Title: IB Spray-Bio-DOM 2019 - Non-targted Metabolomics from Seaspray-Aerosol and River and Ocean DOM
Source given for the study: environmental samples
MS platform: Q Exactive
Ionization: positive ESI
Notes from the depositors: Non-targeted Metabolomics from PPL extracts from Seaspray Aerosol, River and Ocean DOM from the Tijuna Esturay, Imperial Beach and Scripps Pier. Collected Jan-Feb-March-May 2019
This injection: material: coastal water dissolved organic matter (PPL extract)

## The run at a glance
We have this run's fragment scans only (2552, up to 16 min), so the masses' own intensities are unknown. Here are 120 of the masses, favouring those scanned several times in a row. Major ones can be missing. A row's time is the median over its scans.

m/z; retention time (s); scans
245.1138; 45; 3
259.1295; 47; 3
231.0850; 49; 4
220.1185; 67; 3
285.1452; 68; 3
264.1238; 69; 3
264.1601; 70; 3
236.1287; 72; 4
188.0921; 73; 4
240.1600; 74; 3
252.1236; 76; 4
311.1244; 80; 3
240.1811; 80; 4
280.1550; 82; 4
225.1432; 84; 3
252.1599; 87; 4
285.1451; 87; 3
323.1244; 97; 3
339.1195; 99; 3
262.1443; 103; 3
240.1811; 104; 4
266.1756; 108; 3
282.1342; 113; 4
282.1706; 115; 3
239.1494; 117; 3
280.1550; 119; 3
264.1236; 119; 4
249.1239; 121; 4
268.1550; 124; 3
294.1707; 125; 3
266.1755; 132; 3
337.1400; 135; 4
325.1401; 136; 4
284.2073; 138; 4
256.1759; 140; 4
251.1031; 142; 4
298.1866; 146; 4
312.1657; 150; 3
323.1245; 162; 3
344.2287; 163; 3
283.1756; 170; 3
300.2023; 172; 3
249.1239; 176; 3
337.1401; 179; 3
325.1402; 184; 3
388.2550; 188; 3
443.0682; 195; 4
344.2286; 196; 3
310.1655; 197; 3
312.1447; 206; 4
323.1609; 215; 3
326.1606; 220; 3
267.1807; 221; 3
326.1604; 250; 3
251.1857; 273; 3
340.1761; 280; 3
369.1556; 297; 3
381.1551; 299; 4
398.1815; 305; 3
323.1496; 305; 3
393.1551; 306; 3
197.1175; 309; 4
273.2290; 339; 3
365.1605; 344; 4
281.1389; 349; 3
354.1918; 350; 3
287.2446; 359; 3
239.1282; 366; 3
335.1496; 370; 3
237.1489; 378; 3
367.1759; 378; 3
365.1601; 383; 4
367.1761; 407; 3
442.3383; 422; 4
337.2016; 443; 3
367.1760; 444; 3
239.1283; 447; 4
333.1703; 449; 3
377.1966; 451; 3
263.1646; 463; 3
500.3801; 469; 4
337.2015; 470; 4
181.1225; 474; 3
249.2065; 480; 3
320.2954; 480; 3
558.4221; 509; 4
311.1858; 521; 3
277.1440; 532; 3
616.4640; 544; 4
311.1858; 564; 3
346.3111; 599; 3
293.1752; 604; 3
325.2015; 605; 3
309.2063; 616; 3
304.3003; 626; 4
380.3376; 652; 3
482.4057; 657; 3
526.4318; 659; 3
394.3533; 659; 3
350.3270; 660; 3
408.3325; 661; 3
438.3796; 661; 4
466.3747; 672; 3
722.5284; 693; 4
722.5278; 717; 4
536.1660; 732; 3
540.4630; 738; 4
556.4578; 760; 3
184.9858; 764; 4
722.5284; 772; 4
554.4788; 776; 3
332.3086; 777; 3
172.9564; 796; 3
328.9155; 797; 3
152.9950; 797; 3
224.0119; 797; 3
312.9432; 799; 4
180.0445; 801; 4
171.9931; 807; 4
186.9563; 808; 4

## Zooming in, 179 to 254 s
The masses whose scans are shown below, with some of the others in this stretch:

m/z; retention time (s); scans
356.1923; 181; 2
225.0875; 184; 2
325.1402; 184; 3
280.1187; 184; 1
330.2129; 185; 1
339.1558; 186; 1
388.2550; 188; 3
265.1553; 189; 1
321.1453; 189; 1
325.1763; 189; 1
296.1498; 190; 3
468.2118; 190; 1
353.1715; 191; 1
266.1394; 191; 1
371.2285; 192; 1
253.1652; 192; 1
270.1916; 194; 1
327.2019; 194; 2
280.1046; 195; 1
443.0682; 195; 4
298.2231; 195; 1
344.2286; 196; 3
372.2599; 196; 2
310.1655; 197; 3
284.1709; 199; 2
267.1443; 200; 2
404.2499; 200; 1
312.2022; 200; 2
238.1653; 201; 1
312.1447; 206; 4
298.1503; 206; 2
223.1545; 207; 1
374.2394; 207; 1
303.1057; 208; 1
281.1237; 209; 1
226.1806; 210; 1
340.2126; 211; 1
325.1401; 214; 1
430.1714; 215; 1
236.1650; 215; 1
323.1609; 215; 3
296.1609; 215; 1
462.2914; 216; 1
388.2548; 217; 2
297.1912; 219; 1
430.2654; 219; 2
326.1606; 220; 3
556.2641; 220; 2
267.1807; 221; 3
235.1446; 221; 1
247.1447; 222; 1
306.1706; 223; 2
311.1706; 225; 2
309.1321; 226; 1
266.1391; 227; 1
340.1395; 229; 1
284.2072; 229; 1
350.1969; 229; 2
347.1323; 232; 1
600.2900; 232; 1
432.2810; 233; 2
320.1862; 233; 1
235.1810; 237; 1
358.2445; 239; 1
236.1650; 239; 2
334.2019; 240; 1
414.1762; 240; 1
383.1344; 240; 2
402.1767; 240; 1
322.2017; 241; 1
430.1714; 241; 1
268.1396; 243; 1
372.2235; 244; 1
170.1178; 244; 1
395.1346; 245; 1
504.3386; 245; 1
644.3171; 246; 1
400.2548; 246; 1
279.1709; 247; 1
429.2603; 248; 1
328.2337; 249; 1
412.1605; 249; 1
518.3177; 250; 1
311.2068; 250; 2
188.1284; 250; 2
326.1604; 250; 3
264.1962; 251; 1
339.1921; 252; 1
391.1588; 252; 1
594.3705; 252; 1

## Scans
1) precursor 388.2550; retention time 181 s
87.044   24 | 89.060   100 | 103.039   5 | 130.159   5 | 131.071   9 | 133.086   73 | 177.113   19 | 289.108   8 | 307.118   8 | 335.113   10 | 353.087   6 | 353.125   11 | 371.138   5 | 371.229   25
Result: Likely Octaethylene glycol, OCCOCCOCCOCCOCCOCCOCCOCCO or a close isomer (C16H34O9, [M+NH4]+).
Fragment ions:
- 87.044 C4H7O2+
- 89.060 C4H9O2+
- 103.039 C4H7O3+
- 131.071 C6H11O3+
- 133.086 C6H13O3+
- 177.113 C8H17O4+
- 371.229 C16H35O9+ (loss of NH3)
Structure candidates for C16H34O9 [M+NH4]+, most likely first:
- Octaethylene glycol, OCCOCCOCCOCCOCCOCCOCCOCCO 34%
- other 66%

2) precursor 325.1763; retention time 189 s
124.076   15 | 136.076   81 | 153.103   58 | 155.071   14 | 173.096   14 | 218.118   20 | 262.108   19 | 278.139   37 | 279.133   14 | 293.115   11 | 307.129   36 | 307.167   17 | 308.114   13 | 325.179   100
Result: Formula candidates: C16H25N2O5+, score 0.86. If right, neutral C16H24N2O5, [M+H]+. Under C16H25N2O5+: assigned product ions: 307.167 C16H23N2O4+, 278.139 C15H20NO4+, 262.108 C14H16NO4+, 218.118 C13H16NO2+, 173.096 C12H13O+, 155.071 C8H11O3+, 153.103 C8H13N2O+, 136.076 C8H10NO+, 124.076 C7H10NO+. Precursor loses H2O to 307.167, C2H6O to 279.133.

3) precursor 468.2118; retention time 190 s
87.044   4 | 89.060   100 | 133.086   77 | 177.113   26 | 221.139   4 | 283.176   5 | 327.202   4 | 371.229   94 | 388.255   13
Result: [M+NH4]+ of C16H34O12S; best candidate, uncertain: O=S(=O)(O)OCCOCCOCCOCCOCCOCCOCCOCCO.
Fragment ions:
- 89.060 C4H9O2+
- 133.086 C6H13O3+
- 177.113 C8H17O4+
- 221.139 C10H21O5+
- 283.176 C12H27O7+
- 327.202 C14H31O8+
- 371.229 C16H35O9+ (loss of H3NO3S)
Structure candidates for C16H34O12S [M+NH4]+, most likely first:
- O=S(=O)(O)OCCOCCOCCOCCOCCOCCOCCOCCO 66%
- other 34%

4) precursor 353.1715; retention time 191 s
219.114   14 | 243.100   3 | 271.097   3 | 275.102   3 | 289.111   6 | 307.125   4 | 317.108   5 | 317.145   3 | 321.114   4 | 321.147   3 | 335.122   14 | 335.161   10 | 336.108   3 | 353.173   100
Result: Precursor loses H2O to 335.161.

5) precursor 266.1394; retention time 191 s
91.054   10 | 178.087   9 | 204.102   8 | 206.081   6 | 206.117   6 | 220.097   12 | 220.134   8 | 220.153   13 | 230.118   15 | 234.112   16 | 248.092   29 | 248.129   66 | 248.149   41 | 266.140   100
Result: Likely calcium adduct ion: CaC11H25NO2Na+.

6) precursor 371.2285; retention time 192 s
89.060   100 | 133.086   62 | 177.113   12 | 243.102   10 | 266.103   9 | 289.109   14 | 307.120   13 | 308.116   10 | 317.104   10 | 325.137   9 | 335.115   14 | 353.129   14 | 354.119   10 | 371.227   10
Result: Elutes with scan 1, and together they fit one molecule, C16H34O9, as [M+NH4]+ there and [M+H]+ here. [M+H]+ of C16H34O9; best candidate, uncertain: Octaethylene glycol, OCCOCCOCCOCCOCCOCCOCCOCCO.
Fragment ions:
- 89.060 C4H9O2+
- 133.086 C6H13O3+
- 177.113 C8H17O4+
- 371.227 C16H35O9+ precursor
Structure candidates for C16H34O9 [M+H]+, most likely first:
- Octaethylene glycol, OCCOCCOCCOCCOCCOCCOCCOCCO 62%
- other 38%

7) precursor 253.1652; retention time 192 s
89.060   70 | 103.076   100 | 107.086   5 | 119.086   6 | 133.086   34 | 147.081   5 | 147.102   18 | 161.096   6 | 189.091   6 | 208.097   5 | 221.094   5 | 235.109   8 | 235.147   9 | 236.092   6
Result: Formula candidates: C11H25O6+, score 0.70. If right, neutral C11H24O6, [M+H]+. Under C11H25O6+: assigned product ions: 147.102 C7H15O3+, 133.086 C6H13O3+, 119.086 C9H11+, 107.086 C8H11+, 103.076 C5H11O2+, 89.060 C4H9O2+.

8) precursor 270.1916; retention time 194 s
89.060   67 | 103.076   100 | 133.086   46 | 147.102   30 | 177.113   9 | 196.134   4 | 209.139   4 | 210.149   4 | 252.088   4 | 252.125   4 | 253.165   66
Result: C11H24O6, seen as [M+NH4]+; assigned to 2,5,8,11,14-Pentaoxahexadecan-16-ol, COCCOCCOCCOCCOCCO.
Fragment ions:
- 89.060 C4H9O2+
- 103.076 C5H11O2+ (*CCOCCOC)
- 133.086 C6H13O3+
- 147.102 C7H15O3+ (*CCOCCOCCOC)
- 177.113 C8H17O4+
- 253.165 C11H25O6+ (loss of NH3)
Structure candidates for C11H24O6 [M+NH4]+, most likely first:
- 2,5,8,11,14-Pentaoxahexadecan-16-ol, COCCOCCOCCOCCOCCO 95%
- other 5%

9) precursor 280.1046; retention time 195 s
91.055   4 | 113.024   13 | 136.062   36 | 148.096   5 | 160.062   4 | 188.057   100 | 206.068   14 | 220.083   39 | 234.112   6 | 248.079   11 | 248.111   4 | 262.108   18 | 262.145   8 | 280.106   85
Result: Ion C11H14N5O4+, likely [M+H]+ of C11H13N5O4; structure open.
Fragment ions:
- 113.024 C5H5O3+
- 136.062 C5H6N5+
- 160.062 C7H6N5+
- 188.057 C8H6N5O+ (loss of C3H8O3)
- 206.068 C8H8N5O2+ (loss of C3H6O2)
- 220.083 C9H10N5O2+ (loss of C2H4O2)
- 248.079 C10H10N5O3+ (loss of CH4O)
- 280.106 C11H14N5O4+ precursor
Structure candidates for C11H13N5O4 [M+H]+, most likely first:
- COC(=O)CC(Nc1ncnc2nc[nH]c12)C(=O)OC (in silico) 17%
- other 83%

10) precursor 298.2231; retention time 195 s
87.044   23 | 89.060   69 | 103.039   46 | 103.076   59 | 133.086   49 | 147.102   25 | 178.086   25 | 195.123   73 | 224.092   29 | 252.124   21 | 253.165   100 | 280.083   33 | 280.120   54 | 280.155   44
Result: Ion C13H32NO6+, likely [M+NH4]+ of C13H28O6; structure open. A better scan would help confirm this.
Fragment ions:
- 87.044 C4H7O2+
- 89.060 C4H9O2+
- 103.039 C4H7O3+
- 103.076 C5H11O2+
- 133.086 C6H13O3+
- 147.102 C7H15O3+
- 195.123 C8H19O5+
- 253.165 C11H25O6+ (loss of C2H7N)

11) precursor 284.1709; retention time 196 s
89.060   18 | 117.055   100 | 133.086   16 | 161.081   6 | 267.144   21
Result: [M+NH4]+ of C11H22O7; best candidate, uncertain: COC(=O)COCCOCCOCCOCCO.
Fragment ions:
- 89.060 C4H9O2+
- 117.055 C5H9O3+
- 133.086 C6H13O3+
- 267.144 C11H23O7+ (loss of NH3)
Structure candidates for C11H22O7 [M+NH4]+, most likely first:
- COC(=O)COCCOCCOCCOCCO 69%
- other 31%

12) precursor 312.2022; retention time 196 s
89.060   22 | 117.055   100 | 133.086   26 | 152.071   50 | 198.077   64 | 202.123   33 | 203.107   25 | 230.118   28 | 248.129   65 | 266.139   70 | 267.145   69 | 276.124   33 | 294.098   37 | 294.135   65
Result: Ion formula probably C13H30NO7+. A better scan would help confirm this.

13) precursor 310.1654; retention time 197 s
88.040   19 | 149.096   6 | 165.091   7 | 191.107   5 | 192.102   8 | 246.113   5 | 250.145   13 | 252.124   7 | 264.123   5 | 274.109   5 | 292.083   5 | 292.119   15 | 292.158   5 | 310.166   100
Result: Ion formula C16H24NO5+; adduct and structure open.
Fragment ions:
- 88.040 C3H6NO2+
- 149.096 C10H13O+
- 165.091 C10H13O2+
- 191.107 C12H15O2+
- 192.102 C11H14NO2+
- 246.113 C14H16NO3+
- 250.145 C14H20NO3+ (loss of C2H4O2)
- 252.124 C13H18NO4+ (loss of C3H6O)
- 264.123 C14H18NO4+ (loss of C2H6O)
- 310.166 C16H24NO5+ precursor

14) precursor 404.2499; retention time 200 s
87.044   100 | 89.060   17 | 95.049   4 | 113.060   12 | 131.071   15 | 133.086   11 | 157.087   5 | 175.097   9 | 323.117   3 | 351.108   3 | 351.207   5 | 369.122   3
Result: Ion formula probably C16H38NO10+. Another ion of the same compound would help confirm this.
Fragment ions:
- 87.044 C4H7O2+
- 89.060 C4H9O2+
- 113.060 C6H9O2+
- 131.071 C6H11O3+
- 133.086 C6H13O3+
- 157.087 C8H13O3+
- 175.097 C8H15O4+

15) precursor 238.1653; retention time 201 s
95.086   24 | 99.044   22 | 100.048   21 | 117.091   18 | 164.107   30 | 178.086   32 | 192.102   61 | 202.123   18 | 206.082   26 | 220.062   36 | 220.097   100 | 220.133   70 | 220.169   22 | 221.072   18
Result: Ion formula C10H24NO5+; adduct and structure open. A better scan would help confirm this.

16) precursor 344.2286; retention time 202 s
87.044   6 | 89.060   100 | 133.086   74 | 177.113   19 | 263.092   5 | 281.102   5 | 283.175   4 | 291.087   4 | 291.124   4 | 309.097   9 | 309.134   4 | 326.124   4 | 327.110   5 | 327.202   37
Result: Likely heptaethylene glycol, OCCOCCOCCOCCOCCOCCOCCO or a close isomer (C14H30O8, [M+NH4]+).
Fragment ions:
- 87.044 C4H7O2+
- 89.060 C4H9O2+
- 133.086 C6H13O3+
- 177.113 C8H17O4+
- 327.202 C14H31O8+ (loss of NH3)
Structure candidates for C14H30O8 [M+NH4]+, most likely first:
- heptaethylene glycol, OCCOCCOCCOCCOCCOCCOCCO 13%
- other 87%

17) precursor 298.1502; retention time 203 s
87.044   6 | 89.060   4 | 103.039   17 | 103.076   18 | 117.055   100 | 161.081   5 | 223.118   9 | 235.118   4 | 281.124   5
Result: [M+NH4]+ of C11H20O8; best candidate, uncertain: COC(=O)COCCOCCOCCOCC(=O)O.
Fragment ions:
- 87.044 C4H7O2+
- 89.060 C4H9O2+
- 103.039 C4H7O3+
- 103.076 C5H11O2+
- 117.055 C5H9O3+
- 161.081 C7H13O4+
- 223.118 C9H19O6+ (loss of C2H5NO2)
- 235.118 C10H19O6+ (loss of CH5NO2)
- 281.124 C11H21O8+ (loss of NH3)
Structure candidates for C11H20O8 [M+NH4]+, most likely first:
- COC(=O)COCCOCCOCCOCC(=O)O 57%
- other 43%

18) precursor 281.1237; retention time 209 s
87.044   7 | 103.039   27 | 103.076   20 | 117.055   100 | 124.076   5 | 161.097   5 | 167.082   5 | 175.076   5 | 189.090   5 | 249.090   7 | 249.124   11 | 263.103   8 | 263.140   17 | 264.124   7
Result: Appears at about the same time as scan 17, and the two masses fit one molecule, C11H20O8, as [M+NH4]+ there and [M+H]+ here. [M+H]+ of C11H20O8; a weak lead is COC(=O)COCCOCCOCCOCC(=O)O or something close to it.
Fragment ions:
- 87.044 C4H7O2+
- 103.039 C4H7O3+
- 103.076 C5H11O2+
- 117.055 C5H9O3+
Structure candidates for C11H20O8 [M+H]+, most likely first:
- COC(=O)COCCOCCOCCOCC(=O)O 27%
- other 73%

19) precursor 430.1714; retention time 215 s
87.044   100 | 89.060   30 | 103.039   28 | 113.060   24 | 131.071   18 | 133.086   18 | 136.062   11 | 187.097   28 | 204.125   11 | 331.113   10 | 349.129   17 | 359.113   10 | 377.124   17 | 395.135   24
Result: Ion formula C19H28NO10+; adduct and structure open.
Fragment ions:
- 87.044 C4H7O2+
- 89.060 C4H9O2+
- 103.039 C4H7O3+
- 113.060 C6H9O2+
- 131.071 C6H11O3+
- 133.086 C6H13O3+
- 187.097 C9H15O4+
- 349.129 C18H21O7+
- 359.113 C19H19O7+
- 377.124 C19H21O8+ (loss of 2 H2O + NH3)
- 395.135 C19H23O9+ (loss of H2O + NH3)

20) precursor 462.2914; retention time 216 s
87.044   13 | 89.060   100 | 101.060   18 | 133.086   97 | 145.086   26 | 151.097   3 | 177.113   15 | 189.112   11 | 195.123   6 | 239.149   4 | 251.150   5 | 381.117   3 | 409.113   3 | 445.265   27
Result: Ion C19H44NO11+, likely [M+NH4]+ of C19H40O11; structure open.
Fragment ions:
- 87.044 C4H7O2+
- 89.060 C4H9O2+
- 101.060 C5H9O2+
- 133.086 C6H13O3+
- 145.086 C7H13O3+
- 177.113 C8H17O4+
- 189.112 C9H17O4+
- 195.123 C8H19O5+
- 251.150 C11H23O6+
- 445.265 C19H41O11+ (loss of NH3)

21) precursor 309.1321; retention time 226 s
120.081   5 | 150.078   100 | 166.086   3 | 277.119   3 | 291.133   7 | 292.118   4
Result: Ion C12H17N6O4+, likely [M+H]+ of C12H16N6O4; structure open.
Fragment ions:
- 120.081 C8H10N+
- 150.078 C6H8N5+
Structure candidates for C12H16N6O4 [M+H]+, most likely first:
- CNC(=O)C1OC(n2cnc3c(NC)ncnc32)C(O)C1O 27%
- other 73%

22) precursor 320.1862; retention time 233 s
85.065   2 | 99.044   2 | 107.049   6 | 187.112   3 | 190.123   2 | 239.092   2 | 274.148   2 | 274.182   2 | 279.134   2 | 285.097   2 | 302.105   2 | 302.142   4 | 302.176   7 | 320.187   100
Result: Ion formula C18H26NO4+; adduct and structure open.
Fragment ions:
- 85.065 C5H9O+
- 99.044 C5H7O2+
- 107.049 C7H7O+
- 187.112 C13H15O+
- 190.123 C12H16NO+
- 302.176 C18H24NO3+ (loss of H2O)
- 320.187 C18H26NO4+ precursor

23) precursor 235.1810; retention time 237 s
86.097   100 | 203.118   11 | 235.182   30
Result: Ion C14H23N2O+, likely [M+H]+ of C14H22N2O; structure open.
Fragment ions:
- 86.097 C5H12N+
- 235.182 C14H23N2O+ precursor

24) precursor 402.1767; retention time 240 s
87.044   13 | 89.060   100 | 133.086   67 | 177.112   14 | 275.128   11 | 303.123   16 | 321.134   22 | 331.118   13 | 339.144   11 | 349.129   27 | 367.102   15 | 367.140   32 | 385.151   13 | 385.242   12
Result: Ion C18H28NO9+, likely [M+NH4]+ of C18H24O9; structure open.
Fragment ions:
- 87.044 C4H7O2+
- 89.060 C4H9O2+
- 133.086 C6H13O3+
- 177.112 C8H17O4+
- 275.128 C16H19O4+
- 303.123 C17H19O5+
- 321.134 C17H21O6+
- 331.118 C18H19O6+
- 339.144 C17H23O7+ (loss of CH5NO2)
- 349.129 C18H21O7+ (loss of 2 H2O + NH3)
- 367.140 C18H23O8+ (loss of H2O + NH3)
- 385.151 C18H25O9+ (loss of NH3)

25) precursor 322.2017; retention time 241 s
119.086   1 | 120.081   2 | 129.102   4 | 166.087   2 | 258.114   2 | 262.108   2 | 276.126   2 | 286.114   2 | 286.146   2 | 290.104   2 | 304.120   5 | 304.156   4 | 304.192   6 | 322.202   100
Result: Ion formula probably C18H28NO4+.

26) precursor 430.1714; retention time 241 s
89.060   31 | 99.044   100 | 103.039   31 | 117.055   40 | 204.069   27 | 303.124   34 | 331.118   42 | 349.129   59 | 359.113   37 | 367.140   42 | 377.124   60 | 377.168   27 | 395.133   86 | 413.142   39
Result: Ion formula C19H28NO10+; adduct and structure open.
Fragment ions:
- 89.060 C4H9O2+
- 99.044 C5H7O2+
- 103.039 C4H7O3+
- 117.055 C5H9O3+
- 303.124 C17H19O5+
- 331.118 C18H19O6+
- 349.129 C18H21O7+
- 359.113 C19H19O7+
- 367.140 C18H23O8+ (loss of CH5NO2)
- 377.124 C19H21O8+ (loss of 2 H2O + NH3)
- 377.168 C16H27NO9+•

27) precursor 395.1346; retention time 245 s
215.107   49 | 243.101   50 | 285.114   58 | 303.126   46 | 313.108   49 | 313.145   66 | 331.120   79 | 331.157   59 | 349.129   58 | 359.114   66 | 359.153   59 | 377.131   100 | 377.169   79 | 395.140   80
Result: Ion C19H23O9+, likely [M+H]+ of C19H22O9; structure open.
Fragment ions:
- 215.107 C14H15O2+
- 285.114 C17H17O4+
- 313.108 C18H17O5+
- 349.129 C18H21O7+ (loss of CH2O2)
- 359.114 C19H19O7+ (loss of 2 H2O)

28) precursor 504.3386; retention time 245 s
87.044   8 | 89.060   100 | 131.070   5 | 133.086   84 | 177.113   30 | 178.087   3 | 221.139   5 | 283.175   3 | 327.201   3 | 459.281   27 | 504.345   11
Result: [M+NH4]+ of C22H46O11; best candidate, uncertain: CCOCCOCCOCCOCCOCCOCCOCCOCCOCCOCCO. Likely class: Organooxygen compounds.
Fragment ions:
- 87.044 C4H7O2+
- 89.060 C4H9O2+
- 131.070 C6H11O3+
- 133.086 C6H13O3+
- 177.113 C8H17O4+
- 221.139 C10H21O5+
- 459.281 C20H43O11+ (loss of C2H7N)
Structure candidates for C22H46O11 [M+NH4]+, most likely first:
- CCOCCOCCOCCOCCOCCOCCOCCOCCOCCOCCO 64%
- OCCOCCOCCOCCOCCCCOCCOCCOCCOCCOCCO 3%
- other 33%

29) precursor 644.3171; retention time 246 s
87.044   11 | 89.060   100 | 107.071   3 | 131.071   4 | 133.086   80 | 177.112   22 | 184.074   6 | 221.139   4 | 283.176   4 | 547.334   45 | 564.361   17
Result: [M+NH4]+ of C24H50O16S; best candidate, uncertain: O=S(=O)(O)OCCOCCOCCOCCOCCOCCOCCOCCOCCOCCOCCOCCO.
Fragment ions:
- 87.044 C4H7O2+
- 89.060 C4H9O2+
- 131.071 C6H11O3+
- 133.086 C6H13O3+
- 177.112 C8H17O4+
- 221.139 C10H21O5+
- 547.334 C24H51O13+ (loss of H3NO3S)
Structure candidates for C24H50O16S [M+NH4]+, most likely first:
- O=S(=O)(O)OCCOCCOCCOCCOCCOCCOCCOCCOCCOCCOCCOCCO 64%
- other 36%

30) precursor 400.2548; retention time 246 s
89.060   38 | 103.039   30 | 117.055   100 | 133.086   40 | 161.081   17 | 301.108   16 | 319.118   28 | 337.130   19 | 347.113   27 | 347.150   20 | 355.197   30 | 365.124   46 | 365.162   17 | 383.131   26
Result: Ion C17H38NO9+, likely [M+NH4]+ of C17H34O9; structure open.

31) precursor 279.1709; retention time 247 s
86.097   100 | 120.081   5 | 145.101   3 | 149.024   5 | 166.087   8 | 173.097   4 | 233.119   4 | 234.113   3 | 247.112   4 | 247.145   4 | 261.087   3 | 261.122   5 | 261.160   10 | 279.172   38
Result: [M+H]+ of C15H22N2O3; a weak lead is H-Leu-Phe-OH, CC(C)CC(N)C(=O)NC(Cc1ccccc1)C(=O)O or something close to it. Likely class: Carboxylic acids and derivatives.
Fragment ions:
- 86.097 C5H12N+
- 120.081 C8H10N+
- 149.024 C8H5O3+
- 166.087 C9H12NO2+
- 173.097 C12H13O+
- 261.160 C15H21N2O2+ (loss of H2O)
- 279.172 C15H23N2O3+ precursor
Structure candidates for C15H22N2O3 [M+H]+, most likely first:
- H-Leu-Phe-OH, CC(C)CC(N)C(=O)NC(Cc1ccccc1)C(=O)O 26%
- H-Ile-Phe, CCC(C)C(N)C(=O)NC(Cc1ccccc1)C(=O)O 7%
- other 67%

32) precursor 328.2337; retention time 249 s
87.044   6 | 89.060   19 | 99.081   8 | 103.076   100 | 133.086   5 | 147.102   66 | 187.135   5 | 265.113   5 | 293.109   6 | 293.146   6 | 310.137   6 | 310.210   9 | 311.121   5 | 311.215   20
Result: [M+NH4]+ of C14H30O7; best candidate, uncertain: COCCOCCOCCOCCOCCOCCOC. Likely class: Organooxygen compounds. A better scan would help confirm this.
Fragment ions:
- 87.044 C4H7O2+
- 89.060 C4H9O2+
- 99.081 C6H11O+
- 103.076 C5H11O2+
- 133.086 C6H13O3+
- 147.102 C7H15O3+
Structure candidates for C14H30O7 [M+NH4]+, most likely first:
- COCCOCCOCCOCCOCCOCCOC 51%
- other 49%

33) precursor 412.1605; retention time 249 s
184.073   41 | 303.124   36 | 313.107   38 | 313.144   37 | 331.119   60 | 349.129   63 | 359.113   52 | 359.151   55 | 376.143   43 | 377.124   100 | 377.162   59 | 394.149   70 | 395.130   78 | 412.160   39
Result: Comes out with scan 27, and together they fit one molecule, C19H22O9, as [M+H]+ there and [M+NH4]+ here. Without that clue: Precursor loses H2O to 394.149, H2O + NH3 to 377.124.

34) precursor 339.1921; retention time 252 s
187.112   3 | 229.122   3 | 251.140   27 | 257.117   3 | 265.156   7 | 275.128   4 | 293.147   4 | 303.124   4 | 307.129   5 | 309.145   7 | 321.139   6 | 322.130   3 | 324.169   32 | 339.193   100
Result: Ion formula probably C17H27N2O5+. A better scan would help confirm this.
Fragment ions:
- 187.112 C13H15O+
- 229.122 C15H17O2+
- 251.140 C13H19N2O3+ (loss of C4H8O2)
- 257.117 C16H17O3+
- 265.156 C14H21N2O3+ (loss of C3H6O2)
- 275.128 C16H19O4+
- 309.145 C15H21N2O5+ (loss of C2H6)
- 324.169 C16H24N2O5+•
- 339.193 C17H27N2O5+ precursor

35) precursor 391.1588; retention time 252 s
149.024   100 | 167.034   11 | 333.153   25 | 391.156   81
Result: Formula candidates: C15H28NaO10+, score 0.23; C21H27O5S+, score 0.09.

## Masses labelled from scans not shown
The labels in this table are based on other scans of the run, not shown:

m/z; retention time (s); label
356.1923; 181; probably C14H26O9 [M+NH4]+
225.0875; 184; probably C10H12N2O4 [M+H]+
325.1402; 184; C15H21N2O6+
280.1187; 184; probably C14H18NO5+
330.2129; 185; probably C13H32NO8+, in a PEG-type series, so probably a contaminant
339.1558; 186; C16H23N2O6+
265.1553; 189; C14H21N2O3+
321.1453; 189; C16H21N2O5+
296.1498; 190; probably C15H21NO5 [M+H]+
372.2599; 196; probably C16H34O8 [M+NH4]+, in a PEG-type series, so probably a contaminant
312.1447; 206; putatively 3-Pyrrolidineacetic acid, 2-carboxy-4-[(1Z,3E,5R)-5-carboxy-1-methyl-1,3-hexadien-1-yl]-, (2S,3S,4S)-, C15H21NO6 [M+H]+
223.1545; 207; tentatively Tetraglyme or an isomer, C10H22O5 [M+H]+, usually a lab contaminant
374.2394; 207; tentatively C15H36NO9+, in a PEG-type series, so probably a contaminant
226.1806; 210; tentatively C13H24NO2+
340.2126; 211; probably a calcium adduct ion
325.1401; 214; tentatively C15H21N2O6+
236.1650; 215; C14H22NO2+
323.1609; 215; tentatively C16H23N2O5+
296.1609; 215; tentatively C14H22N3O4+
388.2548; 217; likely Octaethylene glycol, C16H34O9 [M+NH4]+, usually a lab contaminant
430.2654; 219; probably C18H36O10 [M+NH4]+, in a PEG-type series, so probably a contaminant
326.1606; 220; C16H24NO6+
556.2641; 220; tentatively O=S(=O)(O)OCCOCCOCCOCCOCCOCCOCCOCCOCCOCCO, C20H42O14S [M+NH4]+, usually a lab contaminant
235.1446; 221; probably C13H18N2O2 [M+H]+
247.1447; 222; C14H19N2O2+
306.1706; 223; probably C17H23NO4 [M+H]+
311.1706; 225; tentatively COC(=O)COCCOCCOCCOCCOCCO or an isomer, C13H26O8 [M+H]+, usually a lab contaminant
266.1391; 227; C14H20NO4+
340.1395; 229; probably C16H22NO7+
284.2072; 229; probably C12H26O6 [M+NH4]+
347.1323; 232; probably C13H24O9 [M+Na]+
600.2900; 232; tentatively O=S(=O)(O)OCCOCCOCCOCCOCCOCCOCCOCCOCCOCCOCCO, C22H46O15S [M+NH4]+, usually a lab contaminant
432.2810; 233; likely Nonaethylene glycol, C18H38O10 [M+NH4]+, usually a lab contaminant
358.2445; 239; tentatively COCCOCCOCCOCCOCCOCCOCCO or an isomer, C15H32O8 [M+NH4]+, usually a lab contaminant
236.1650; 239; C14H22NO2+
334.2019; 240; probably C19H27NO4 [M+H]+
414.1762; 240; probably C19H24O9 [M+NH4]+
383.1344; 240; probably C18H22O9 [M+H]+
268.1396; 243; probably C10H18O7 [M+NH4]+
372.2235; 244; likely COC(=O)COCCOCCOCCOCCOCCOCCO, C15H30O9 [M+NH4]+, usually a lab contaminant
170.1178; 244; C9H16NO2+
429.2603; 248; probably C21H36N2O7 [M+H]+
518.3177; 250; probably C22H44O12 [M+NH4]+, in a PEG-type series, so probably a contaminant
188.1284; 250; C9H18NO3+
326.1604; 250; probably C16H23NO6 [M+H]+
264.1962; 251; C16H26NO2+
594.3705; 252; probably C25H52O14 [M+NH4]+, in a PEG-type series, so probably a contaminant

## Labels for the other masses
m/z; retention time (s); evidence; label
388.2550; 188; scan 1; likely Octaethylene glycol or an isomer, C16H34O9 [M+NH4]+, usually a lab contaminant
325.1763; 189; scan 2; unassigned
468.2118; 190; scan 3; tentatively O=S(=O)(O)OCCOCCOCCOCCOCCOCCOCCOCCO, C16H34O12S [M+NH4]+, usually a lab contaminant
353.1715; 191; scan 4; unassigned
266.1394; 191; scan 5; probably a calcium adduct ion
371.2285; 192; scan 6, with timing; probably [M+H]+ of the molecule that gives 388.2550 (likely Octaethylene glycol or an isomer), usually a lab contaminant
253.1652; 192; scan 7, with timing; probably [M+H]+ of the molecule that gives 270.1916 (2,5,8,11,14-Pentaoxahexadecan-16-ol), usually a lab contaminant
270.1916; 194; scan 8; 2,5,8,11,14-Pentaoxahexadecan-16-ol, C11H24O6 [M+NH4]+, usually a lab contaminant
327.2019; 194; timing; probably [M+H]+ of the molecule that gives 344.2286 (likely heptaethylene glycol or an isomer), usually a lab contaminant
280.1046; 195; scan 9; probably C11H13N5O4 [M+H]+
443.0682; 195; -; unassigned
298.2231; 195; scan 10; probably C13H28O6 [M+NH4]+
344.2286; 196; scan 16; likely heptaethylene glycol or an isomer, C14H30O8 [M+NH4]+, usually a lab contaminant
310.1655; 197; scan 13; C16H24NO5+
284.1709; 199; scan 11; tentatively COC(=O)COCCOCCOCCOCCO, C11H22O7 [M+NH4]+, usually a lab contaminant
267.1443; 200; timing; probably [M+H]+ of the molecule that gives 284.1709 (tentatively COC(=O)COCCOCCOCCOCCO), usually a lab contaminant
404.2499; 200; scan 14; tentatively C16H38NO10+, in a PEG-type series, so probably a contaminant
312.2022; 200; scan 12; tentatively C13H30NO7+, in a PEG-type series, so probably a contaminant
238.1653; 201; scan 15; probably C10H24NO5+
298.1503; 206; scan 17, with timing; probably [M+NH4]+ of the molecule that gives 281.1237 (tentatively COC(=O)COCCOCCOCCOCC(=O)O or an isomer), usually a lab contaminant
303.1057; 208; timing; probably [M+Na]+ of the molecule that gives 281.1237 (tentatively COC(=O)COCCOCCOCCOCC(=O)O or an isomer), usually a lab contaminant
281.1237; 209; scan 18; tentatively COC(=O)COCCOCCOCCOCC(=O)O or an isomer, C11H20O8 [M+H]+, usually a lab contaminant
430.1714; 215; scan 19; C19H28NO10+
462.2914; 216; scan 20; probably C19H40O11 [M+NH4]+, in a PEG-type series, so probably a contaminant
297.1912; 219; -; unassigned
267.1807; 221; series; probably a PEG-type polymer or detergent, one of a series 44.026 Da apart in neutral mass
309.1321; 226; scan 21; probably C12H16N6O4 [M+H]+
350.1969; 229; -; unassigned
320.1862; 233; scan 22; C18H26NO4+
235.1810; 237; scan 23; probably C14H22N2O [M+H]+
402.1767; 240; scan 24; probably C18H24O9 [M+NH4]+
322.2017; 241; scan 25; tentatively C18H28NO4+
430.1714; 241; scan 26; C19H28NO10+
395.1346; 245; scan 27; probably C19H22O9 [M+H]+
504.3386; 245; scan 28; tentatively CCOCCOCCOCCOCCOCCOCCOCCOCCOCCOCCO, C22H46O11 [M+NH4]+, usually a lab contaminant
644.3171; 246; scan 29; tentatively O=S(=O)(O)OCCOCCOCCOCCOCCOCCOCCOCCOCCOCCOCCOCCO, C24H50O16S [M+NH4]+, usually a lab contaminant
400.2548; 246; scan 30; probably C17H34O9 [M+NH4]+, in a PEG-type series, so probably a contaminant
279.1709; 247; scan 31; tentatively H-Leu-Phe-OH or an isomer, C15H22N2O3 [M+H]+
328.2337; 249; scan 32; tentatively COCCOCCOCCOCCOCCOCCOC, C14H30O7 [M+NH4]+, usually a lab contaminant
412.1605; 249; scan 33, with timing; probably [M+NH4]+ of the molecule that gives 395.1346 (C19H22O9)
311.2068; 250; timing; probably [M+H]+ of the molecule that gives 328.2337 (tentatively COCCOCCOCCOCCOCCOCCOC), usually a lab contaminant
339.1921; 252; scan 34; tentatively C17H27N2O5+
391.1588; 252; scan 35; unassigned

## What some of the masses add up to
- At 188 s, 2 masses probably come from one molecule, likely Octaethylene glycol or an isomer (C16H34O9), usually a lab contaminant: 388.2550 [M+NH4]+ and 371.2285 [M+H]+.
- At 194 s, 2 masses probably come from one molecule, 2,5,8,11,14-Pentaoxahexadecan-16-ol (C11H24O6), usually a lab contaminant: 270.1916 [M+NH4]+ and 253.1652 [M+H]+.
- At 196 s, 2 masses probably come from one molecule, likely heptaethylene glycol or an isomer (C14H30O8), usually a lab contaminant: 344.2286 [M+NH4]+ and 327.2019 [M+H]+.
- At 199 s, 2 masses probably come from one molecule, tentatively COC(=O)COCCOCCOCCOCCO (C11H22O7), usually a lab contaminant: 284.1709 [M+NH4]+ and 267.1443 [M+H]+.
- At 209 s, 3 masses probably come from one molecule, tentatively COC(=O)COCCOCCOCCOCC(=O)O or an isomer (C11H20O8), usually a lab contaminant: 281.1237 [M+H]+, 303.1057 [M+Na]+ and 298.1503 [M+NH4]+.
- At 245 s, 2 masses probably come from one molecule, C19H22O9: 395.1346 [M+H]+ and 412.1605 [M+NH4]+.
- At 249 s, 2 masses probably come from one molecule, tentatively COCCOCCOCCOCCOCCOCCOC (C14H30O7), usually a lab contaminant: 328.2337 [M+NH4]+ and 311.2068 [M+H]+.